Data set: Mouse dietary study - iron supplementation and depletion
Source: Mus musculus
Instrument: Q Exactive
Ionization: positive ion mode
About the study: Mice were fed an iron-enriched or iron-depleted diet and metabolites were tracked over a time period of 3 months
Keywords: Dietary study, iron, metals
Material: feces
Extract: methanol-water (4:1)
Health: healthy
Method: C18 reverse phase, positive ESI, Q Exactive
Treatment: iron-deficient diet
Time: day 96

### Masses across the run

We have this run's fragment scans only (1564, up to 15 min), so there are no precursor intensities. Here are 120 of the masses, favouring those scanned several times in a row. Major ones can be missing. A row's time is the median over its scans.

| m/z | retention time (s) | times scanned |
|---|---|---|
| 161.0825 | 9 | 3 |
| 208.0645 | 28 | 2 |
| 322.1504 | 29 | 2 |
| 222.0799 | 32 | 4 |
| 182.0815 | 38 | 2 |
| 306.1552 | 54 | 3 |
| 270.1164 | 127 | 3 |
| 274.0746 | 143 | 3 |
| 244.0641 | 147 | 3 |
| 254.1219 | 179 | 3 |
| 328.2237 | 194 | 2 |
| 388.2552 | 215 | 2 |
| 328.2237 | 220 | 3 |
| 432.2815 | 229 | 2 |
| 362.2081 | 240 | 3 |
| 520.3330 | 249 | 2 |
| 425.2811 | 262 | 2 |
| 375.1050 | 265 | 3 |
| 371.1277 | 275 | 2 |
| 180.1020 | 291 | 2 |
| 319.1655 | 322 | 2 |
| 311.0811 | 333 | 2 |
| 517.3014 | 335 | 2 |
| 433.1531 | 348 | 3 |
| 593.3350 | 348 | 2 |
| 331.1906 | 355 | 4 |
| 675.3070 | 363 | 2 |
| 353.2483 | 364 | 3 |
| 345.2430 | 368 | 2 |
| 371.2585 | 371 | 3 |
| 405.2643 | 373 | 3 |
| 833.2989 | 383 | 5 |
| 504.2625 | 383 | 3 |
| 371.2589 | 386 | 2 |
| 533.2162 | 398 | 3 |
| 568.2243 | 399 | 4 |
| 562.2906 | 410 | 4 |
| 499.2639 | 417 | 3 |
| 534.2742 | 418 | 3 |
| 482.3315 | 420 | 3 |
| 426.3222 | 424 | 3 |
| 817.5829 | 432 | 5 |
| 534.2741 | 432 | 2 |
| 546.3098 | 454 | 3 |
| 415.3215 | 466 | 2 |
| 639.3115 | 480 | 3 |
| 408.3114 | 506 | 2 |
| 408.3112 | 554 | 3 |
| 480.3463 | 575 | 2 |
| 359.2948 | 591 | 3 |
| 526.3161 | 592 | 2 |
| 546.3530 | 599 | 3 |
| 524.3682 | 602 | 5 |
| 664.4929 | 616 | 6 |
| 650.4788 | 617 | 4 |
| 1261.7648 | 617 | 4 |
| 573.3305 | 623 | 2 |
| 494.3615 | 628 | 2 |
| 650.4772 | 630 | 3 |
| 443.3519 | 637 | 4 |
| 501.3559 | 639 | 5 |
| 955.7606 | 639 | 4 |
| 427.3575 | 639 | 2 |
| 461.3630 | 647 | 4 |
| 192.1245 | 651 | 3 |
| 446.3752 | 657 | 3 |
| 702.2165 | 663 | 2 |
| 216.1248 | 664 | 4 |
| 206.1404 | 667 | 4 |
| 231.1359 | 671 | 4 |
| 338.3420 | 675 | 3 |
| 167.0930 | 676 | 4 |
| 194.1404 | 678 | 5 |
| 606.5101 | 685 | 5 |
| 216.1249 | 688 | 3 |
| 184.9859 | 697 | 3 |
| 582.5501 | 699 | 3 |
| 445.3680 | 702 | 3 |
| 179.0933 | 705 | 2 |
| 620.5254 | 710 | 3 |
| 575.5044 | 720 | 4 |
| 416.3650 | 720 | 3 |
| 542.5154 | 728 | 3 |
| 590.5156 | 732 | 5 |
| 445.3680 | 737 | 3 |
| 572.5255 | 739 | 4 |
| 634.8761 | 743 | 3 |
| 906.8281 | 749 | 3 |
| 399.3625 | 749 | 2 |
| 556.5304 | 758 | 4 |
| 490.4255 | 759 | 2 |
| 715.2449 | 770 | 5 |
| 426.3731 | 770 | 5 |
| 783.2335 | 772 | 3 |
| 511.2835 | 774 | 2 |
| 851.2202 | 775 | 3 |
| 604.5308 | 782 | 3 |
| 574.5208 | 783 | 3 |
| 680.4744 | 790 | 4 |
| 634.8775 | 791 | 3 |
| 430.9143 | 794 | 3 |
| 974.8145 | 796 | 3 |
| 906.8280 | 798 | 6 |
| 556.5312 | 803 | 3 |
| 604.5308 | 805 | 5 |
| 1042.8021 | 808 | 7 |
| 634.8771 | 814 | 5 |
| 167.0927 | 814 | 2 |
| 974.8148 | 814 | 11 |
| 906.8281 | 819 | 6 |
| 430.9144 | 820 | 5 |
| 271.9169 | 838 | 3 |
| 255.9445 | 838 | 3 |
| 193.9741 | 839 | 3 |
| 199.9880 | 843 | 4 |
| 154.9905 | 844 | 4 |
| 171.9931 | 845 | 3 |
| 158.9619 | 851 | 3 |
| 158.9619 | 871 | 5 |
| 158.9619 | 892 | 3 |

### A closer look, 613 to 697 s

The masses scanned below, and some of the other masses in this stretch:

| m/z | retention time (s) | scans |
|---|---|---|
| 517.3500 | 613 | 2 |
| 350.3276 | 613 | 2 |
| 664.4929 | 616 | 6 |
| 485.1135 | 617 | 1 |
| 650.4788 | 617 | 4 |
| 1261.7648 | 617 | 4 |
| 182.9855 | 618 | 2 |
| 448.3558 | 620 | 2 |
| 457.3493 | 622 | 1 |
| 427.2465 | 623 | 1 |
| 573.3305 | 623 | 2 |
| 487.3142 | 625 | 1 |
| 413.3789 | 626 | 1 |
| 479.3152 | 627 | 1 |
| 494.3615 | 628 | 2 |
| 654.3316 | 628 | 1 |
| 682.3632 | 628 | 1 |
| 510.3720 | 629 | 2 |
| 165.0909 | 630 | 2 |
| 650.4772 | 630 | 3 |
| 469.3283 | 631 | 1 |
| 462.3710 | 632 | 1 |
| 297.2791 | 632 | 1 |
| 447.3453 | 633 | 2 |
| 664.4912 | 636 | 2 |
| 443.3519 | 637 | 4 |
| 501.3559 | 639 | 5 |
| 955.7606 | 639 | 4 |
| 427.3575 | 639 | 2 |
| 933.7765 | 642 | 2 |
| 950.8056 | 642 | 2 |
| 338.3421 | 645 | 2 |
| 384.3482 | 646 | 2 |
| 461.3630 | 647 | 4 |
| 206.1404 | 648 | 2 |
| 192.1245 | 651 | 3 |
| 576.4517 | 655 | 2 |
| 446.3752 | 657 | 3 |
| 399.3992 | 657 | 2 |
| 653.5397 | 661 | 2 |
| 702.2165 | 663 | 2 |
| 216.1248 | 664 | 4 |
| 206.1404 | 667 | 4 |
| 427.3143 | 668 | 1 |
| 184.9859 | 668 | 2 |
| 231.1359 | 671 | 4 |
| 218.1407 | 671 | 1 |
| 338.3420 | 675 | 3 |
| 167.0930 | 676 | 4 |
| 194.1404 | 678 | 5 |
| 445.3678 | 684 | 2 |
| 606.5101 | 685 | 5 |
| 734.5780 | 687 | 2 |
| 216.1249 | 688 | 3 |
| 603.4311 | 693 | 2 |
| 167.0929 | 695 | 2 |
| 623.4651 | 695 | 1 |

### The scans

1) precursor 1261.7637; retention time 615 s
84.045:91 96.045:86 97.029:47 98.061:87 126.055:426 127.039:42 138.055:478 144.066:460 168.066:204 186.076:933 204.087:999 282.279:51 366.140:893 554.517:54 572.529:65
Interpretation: Ion formula probably C60H113N2O25+. This ion alone may not settle the call. (p = 0.76).
Peaks: 84.045: C4H6NO+; 96.045: C5H6NO+; 97.029: C5H5O2+; 98.061: C5H8NO+; 126.055: C6H8NO2+; 127.039: C6H7O3+; 138.055: C7H8NO2+; 144.066: C6H10NO3+; 168.066: C8H10NO3+; 186.076: C8H12NO4+; 204.087: C8H14NO5+; 282.279: C18H36NO+; 366.140: C14H24NO10+

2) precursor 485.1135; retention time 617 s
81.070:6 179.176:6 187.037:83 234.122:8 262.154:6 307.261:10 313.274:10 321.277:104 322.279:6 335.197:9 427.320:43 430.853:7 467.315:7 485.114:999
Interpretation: The ion is C23H21F3N2NaO3S+. This ion alone may not settle the call.

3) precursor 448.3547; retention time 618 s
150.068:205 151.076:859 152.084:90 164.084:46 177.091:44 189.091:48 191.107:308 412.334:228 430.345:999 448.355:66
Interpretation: Neutral losses: H2O to 430.345, 2 H2O to 412.334. Candidate ion formulas, none certain: C26H46N3O3+, score 0.85. Top candidate: [M+H]+ of C26H45N3O3. If C26H46N3O3+: assigned ions: 430.345 C26H44N3O2+, 412.334 C26H42N3O+, 191.107 C12H15O2+, 189.091 C12H13O2+, 177.091 C11H13O2+, 151.076 C9H11O2+.

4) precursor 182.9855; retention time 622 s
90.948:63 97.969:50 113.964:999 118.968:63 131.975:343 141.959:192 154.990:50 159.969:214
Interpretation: Likely inorganic or metal-containing ion. (p = 0.80)

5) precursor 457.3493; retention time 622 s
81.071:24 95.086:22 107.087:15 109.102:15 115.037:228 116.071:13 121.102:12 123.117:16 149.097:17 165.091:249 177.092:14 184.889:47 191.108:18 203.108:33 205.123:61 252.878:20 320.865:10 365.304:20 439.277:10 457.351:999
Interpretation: Low-mass fragments fit 149.097 C10H13O+, 123.117 C9H15+, 116.071 C5H10NO2+, 109.102 C8H13+, 107.087 C8H11+, 95.086 C7H11+, 81.071 C6H9+.

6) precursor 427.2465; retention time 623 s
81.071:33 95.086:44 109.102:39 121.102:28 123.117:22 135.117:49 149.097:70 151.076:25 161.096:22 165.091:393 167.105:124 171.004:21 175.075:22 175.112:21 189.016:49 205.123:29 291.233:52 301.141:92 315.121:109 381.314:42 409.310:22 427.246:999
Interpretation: Ion C24H36NaO5+, likely [M+Na]+ of C24H36O5; structure open. (p = 0.90). Likely class: Benzene and substituted derivatives. This scan alone may not settle the call.
Peaks: 81.071: C6H9+; 95.086: C7H11+; 109.102: C8H13+; 121.102: C9H13+; 123.117: C9H15+; 135.117: C10H15+; 149.097: C10H13O+; 151.076: C9H11O2+; 161.096: C11H13O+; 165.091: C10H13O2+; 167.105: C8H16NaO2+; 175.075: C11H11O2+; 175.112: C12H15O+; 189.016: C8H6NaO4+; 205.123: C13H17O2+; 291.233: C19H31O2+; 301.141: C16H22NaO4+; 315.121: C16H20NaO5+; 427.246: C24H36NaO5+ (precursor)
Possible structures for C24H36O5 [M+Na]+ (probability): CCCCC(CC)COC(=O)c1ccccc1C(=O)OCC(CC)CCC(C)=O (in silico): 7%; 2-O-octanoyl 1-O-octyl benzene-1,2-dicarboxylate, CCCCCCCCOC(=O)c1ccccc1C(=O)OC(=O)CCCCCCC: 4%; none of these: 89%

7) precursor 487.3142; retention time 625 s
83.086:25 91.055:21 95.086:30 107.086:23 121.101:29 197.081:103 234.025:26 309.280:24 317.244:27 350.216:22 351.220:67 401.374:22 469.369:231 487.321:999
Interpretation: Low-mass fragments fit 107.086 C8H11+, 95.086 C7H11+, 91.055 C7H7+, 83.086 C6H11+.

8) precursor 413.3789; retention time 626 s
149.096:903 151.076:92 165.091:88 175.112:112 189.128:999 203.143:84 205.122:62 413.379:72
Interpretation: Tentatively alpha-Tocopherol, Cc1c(C)c2c(c(C)c1O)CCC(C)(CCCC(C)CCCC(C)CCCC(C)C)O2 or a related isomer (C29H50O2, [M+H-H2O]+). (p = 0.61).
Peaks: 149.096: C10H13O+; 175.112: C12H15O+; 189.128: C13H17O+; 203.143: C14H19O+; 413.379: C29H49O+ (precursor)

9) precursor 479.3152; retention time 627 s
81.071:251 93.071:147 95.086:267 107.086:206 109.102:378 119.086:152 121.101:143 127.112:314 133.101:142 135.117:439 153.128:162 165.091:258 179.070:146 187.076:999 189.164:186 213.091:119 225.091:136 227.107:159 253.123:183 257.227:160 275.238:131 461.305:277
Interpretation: Ion formula probably C29H44NaO4+. This ion alone may not settle the call. (p = 0.67).
Peaks: 81.071: C6H9+; 93.071: C7H9+; 95.086: C7H11+; 107.086: C8H11+; 109.102: C8H13+; 119.086: C9H11+; 121.101: C9H13+; 127.112: C8H15O+; 133.101: C10H13+; 135.117: C10H15+; 153.128: C10H17O+; 165.091: C10H13O2+; 179.070: C10H11O3+; 187.076: C12H11O2+; 189.164: C14H21+; 213.091: C14H13O2+; 225.091: C15H13O2+; 227.107: C15H15O2+; 253.123: C17H17O2+; 257.227: C19H29+; 275.238: C19H31O+; 461.305: C29H42NaO3+

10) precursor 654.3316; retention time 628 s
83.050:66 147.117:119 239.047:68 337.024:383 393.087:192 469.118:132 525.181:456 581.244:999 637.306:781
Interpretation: [M+NH4]+ of C33H50O8P2; best candidate, uncertain: CC(C)(C)c1ccc(OP2(=O)OCC3(CO2)COP(=O)(Oc2ccc(C(C)(C)C)cc2C(C)(C)C)OC3)c(C(C)(C)C)c1. (p = 0.66).
Peaks: 83.050: C5H7O+; 147.117: C11H15+; 239.047: C11H12O4P+; 337.024: C11H15O8P2+; 393.087: C15H23O8P2+; 469.118: C21H27O8P2+; 525.181: C25H35O8P2+; 581.244: C29H43O8P2+; 637.306: C33H51O8P2+
Possible structures for C33H50O8P2 [M+NH4]+ (probability): CC(C)(C)c1ccc(OP2(=O)OCC3(CO2)COP(=O)(Oc2ccc(C(C)(C)C)cc2C(C)(C)C)OC3)c(C(C)(C)C)c1: 66%; none of these: 34%

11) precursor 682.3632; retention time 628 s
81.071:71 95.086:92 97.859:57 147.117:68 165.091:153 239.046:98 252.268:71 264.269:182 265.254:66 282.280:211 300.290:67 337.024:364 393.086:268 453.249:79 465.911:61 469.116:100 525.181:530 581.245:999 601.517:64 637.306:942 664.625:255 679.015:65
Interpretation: Ion formula probably C39H48N5O6+. This scan alone may not settle the call. (p = 0.72).
Peaks: 81.071: C6H9+; 95.086: C7H11+; 147.117: C11H15+; 165.091: C10H13O2+; 239.046: C13H7N2O3+; 264.269: C18H34N+; 265.254: C18H33O+; 282.280: C18H36NO+; 469.116: C25H17N4O6+; 637.306: C37H41N4O6+

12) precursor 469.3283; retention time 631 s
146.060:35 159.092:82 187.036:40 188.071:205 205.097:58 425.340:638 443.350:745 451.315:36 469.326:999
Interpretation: Neutral losses: CO2 to 425.340. Low-mass fragments fit 159.092 C10H11N2+.

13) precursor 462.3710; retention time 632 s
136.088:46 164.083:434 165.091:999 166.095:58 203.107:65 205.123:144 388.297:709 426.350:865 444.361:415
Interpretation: Neutral losses: H2O to 444.361, 2 H2O to 426.350. Candidate ion formulas, none certain: C25H53NO4P+, score 0.84; C27H48N3O3+, score 0.12. Top candidate: [M+H]+ of C25H52NO4P. If C25H53NO4P+: fragment formulas: 444.361 C25H51NO3P+, 388.297 C21H43NO3P+.

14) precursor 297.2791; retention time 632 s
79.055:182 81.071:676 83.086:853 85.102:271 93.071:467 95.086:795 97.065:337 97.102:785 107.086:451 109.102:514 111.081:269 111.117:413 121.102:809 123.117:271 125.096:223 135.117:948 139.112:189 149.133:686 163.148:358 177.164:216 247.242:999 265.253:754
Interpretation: Ion C19H37O2+, likely [M+H]+ of C19H36O2; structure open. (p = 0.84).
Peaks: 79.055: C6H7+; 81.071: C6H9+; 83.086: C6H11+; 85.102: C6H13+; 93.071: C7H9+; 95.086: C7H11+; 97.065: C6H9O+; 97.102: C7H13+; 107.086: C8H11+; 109.102: C8H13+; 111.081: C7H11O+; 111.117: C8H15+; 121.102: C9H13+; 123.117: C9H15+; 125.096: C8H13O+; 135.117: C10H15+; 139.112: C9H15O+; 149.133: C11H17+; 163.148: C12H19+; 247.242: C18H31+; 265.253: C18H33O+

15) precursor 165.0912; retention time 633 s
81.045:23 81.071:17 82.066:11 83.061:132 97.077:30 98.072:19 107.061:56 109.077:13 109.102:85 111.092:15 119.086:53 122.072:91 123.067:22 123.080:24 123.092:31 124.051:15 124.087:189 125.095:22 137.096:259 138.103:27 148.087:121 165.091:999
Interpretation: The ion is C10H13O2+. This scan alone may not settle the call.

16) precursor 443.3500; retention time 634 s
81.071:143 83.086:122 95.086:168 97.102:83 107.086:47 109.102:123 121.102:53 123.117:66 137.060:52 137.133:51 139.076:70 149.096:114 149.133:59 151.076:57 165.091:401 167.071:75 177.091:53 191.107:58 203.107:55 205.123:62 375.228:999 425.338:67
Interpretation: Ion formula probably C29H47O3+. This scan alone may not settle the call. (p = 0.81).
Peaks: 81.071: C6H9+; 83.086: C6H11+; 95.086: C7H11+; 97.102: C7H13+; 107.086: C8H11+; 109.102: C8H13+; 121.102: C9H13+; 123.117: C9H15+; 137.060: C8H9O2+; 137.133: C10H17+; 139.076: C8H11O2+; 149.096: C10H13O+; 149.133: C11H17+; 151.076: C9H11O2+; 165.091: C10H13O2+; 167.071: C9H11O3+; 177.091: C11H13O2+; 191.107: C12H15O2+; 203.107: C13H15O2+; 205.123: C13H17O2+

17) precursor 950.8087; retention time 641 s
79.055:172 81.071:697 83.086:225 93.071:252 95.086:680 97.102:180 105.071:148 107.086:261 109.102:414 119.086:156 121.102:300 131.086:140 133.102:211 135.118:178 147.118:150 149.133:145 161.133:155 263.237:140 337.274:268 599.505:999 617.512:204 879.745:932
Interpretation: Ion formula probably C57H108NO9+. (p = 0.75).
Peaks: 79.055: C6H7+; 81.071: C6H9+; 83.086: C6H11+; 93.071: C7H9+; 95.086: C7H11+; 97.102: C7H13+; 105.071: C8H9+; 107.086: C8H11+; 109.102: C8H13+; 119.086: C9H11+; 121.102: C9H13+; 131.086: C10H11+; 133.102: C10H13+; 135.118: C10H15+; 147.118: C11H15+; 149.133: C11H17+; 161.133: C12H17+; 263.237: C18H31O+; 337.274: C21H37O3+; 879.745: C57H99O6+

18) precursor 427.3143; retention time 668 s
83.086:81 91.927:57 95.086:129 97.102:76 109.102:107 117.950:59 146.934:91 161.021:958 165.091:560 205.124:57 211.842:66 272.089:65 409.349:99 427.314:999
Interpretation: Low-mass fragments fit 109.102 C8H13+, 97.102 C7H13+, 95.086 C7H11+, 83.086 C6H11+.

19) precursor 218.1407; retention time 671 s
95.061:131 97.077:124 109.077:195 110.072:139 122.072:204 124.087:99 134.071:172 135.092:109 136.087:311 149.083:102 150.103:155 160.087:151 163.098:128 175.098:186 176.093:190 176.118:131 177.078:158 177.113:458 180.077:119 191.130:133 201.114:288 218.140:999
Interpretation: Ion formula probably C11H16N5+. The call may need more than this one scan. (p = 0.83).
Peaks: 95.061: C5H7N2+; 97.077: C5H9N2+; 109.077: C6H9N2+; 110.072: C5H8N3+; 122.072: C6H8N3+; 124.087: C6H10N3+; 134.071: C7H8N3+; 135.092: C8H11N2+; 136.087: C7H10N3+; 149.083: C7H9N4+; 150.103: C8H12N3+; 160.087: C9H10N3+; 163.098: C8H11N4+; 175.098: C9H11N4+; 176.093: C8H10N5+; 176.118: C10H14N3+; 191.130: C10H15N4+; 201.114: C11H13N4+; 218.140: C11H16N5+ (precursor)

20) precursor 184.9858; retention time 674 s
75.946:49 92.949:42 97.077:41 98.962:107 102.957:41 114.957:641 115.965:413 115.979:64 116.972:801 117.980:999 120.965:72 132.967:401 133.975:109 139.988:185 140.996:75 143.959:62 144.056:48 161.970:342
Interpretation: Likely inorganic or metal-containing ion. (p = 0.80)

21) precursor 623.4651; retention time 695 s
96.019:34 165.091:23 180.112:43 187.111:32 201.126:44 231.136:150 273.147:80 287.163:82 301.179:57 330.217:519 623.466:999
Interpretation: Low-mass fragments fit 96.019 C3H2N3O+. Candidate ion formulas, none certain: C38H64NaO5+, score 0.13.

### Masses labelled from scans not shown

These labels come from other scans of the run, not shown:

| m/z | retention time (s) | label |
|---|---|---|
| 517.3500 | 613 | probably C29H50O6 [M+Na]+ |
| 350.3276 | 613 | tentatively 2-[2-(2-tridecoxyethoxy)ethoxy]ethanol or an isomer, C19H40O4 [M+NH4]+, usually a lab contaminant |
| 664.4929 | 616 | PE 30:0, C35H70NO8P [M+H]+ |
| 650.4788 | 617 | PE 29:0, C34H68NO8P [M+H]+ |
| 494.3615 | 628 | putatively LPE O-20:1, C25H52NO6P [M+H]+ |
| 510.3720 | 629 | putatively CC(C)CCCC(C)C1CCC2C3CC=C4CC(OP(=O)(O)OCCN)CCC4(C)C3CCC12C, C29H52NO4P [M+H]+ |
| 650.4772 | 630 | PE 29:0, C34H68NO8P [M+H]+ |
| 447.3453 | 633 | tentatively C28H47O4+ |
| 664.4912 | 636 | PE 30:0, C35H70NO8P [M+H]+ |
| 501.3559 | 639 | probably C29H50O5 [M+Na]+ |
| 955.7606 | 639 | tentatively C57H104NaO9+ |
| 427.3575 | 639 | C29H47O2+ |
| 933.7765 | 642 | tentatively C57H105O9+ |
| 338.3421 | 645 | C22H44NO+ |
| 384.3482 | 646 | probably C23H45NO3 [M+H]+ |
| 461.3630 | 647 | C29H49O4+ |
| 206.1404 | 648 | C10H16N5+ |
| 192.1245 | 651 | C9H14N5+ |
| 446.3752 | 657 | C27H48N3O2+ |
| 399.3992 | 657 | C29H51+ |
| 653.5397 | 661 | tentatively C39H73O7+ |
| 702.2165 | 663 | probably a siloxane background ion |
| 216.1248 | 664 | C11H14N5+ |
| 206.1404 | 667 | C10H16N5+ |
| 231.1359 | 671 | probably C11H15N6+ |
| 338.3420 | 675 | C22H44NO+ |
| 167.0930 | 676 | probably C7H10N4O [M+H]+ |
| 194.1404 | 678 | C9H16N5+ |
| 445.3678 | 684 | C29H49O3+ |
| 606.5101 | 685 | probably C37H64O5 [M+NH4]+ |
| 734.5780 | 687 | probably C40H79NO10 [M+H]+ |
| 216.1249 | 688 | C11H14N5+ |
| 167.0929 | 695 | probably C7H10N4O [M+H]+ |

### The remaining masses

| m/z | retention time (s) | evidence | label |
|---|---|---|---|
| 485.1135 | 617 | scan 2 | probably C23H21F3N2NaO3S+ |
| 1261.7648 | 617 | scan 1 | tentatively C60H113N2O25+ |
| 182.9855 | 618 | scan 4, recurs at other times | probably an inorganic or metal-containing ion (perhaps background, or a peak's tail) |
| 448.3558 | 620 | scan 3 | unknown |
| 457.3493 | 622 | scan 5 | unknown |
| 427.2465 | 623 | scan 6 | probably C24H36O5 [M+Na]+ |
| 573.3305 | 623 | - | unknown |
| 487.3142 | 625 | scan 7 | unknown |
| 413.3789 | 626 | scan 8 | tentatively alpha-Tocopherol or an isomer, C29H50O2 [M+H-H2O]+ |
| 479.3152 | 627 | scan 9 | tentatively C29H44NaO4+ |
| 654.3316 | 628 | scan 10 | tentatively CC(C)(C)c1ccc(OP2(=O)OCC3(CO2)COP(=O)(Oc2ccc(C(C)(C)C)cc2C(C)(C)C)OC3)c(C(C)(C)C)c1, C33H50O8P2 [M+NH4]+, usually a lab contaminant |
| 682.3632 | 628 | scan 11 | tentatively C39H48N5O6+ |
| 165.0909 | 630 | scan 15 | probably C10H13O2+ |
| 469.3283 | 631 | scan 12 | unknown |
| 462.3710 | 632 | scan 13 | unknown |
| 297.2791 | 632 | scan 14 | probably C19H36O2 [M+H]+ |
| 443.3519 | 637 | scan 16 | tentatively C29H47O3+ |
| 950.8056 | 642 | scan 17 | tentatively C57H108NO9+ |
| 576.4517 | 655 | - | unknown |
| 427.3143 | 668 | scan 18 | unknown |
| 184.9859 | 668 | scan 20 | probably an inorganic or metal-containing ion |
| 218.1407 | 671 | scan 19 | tentatively C11H16N5+ |
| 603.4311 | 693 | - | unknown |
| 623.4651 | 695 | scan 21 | unknown |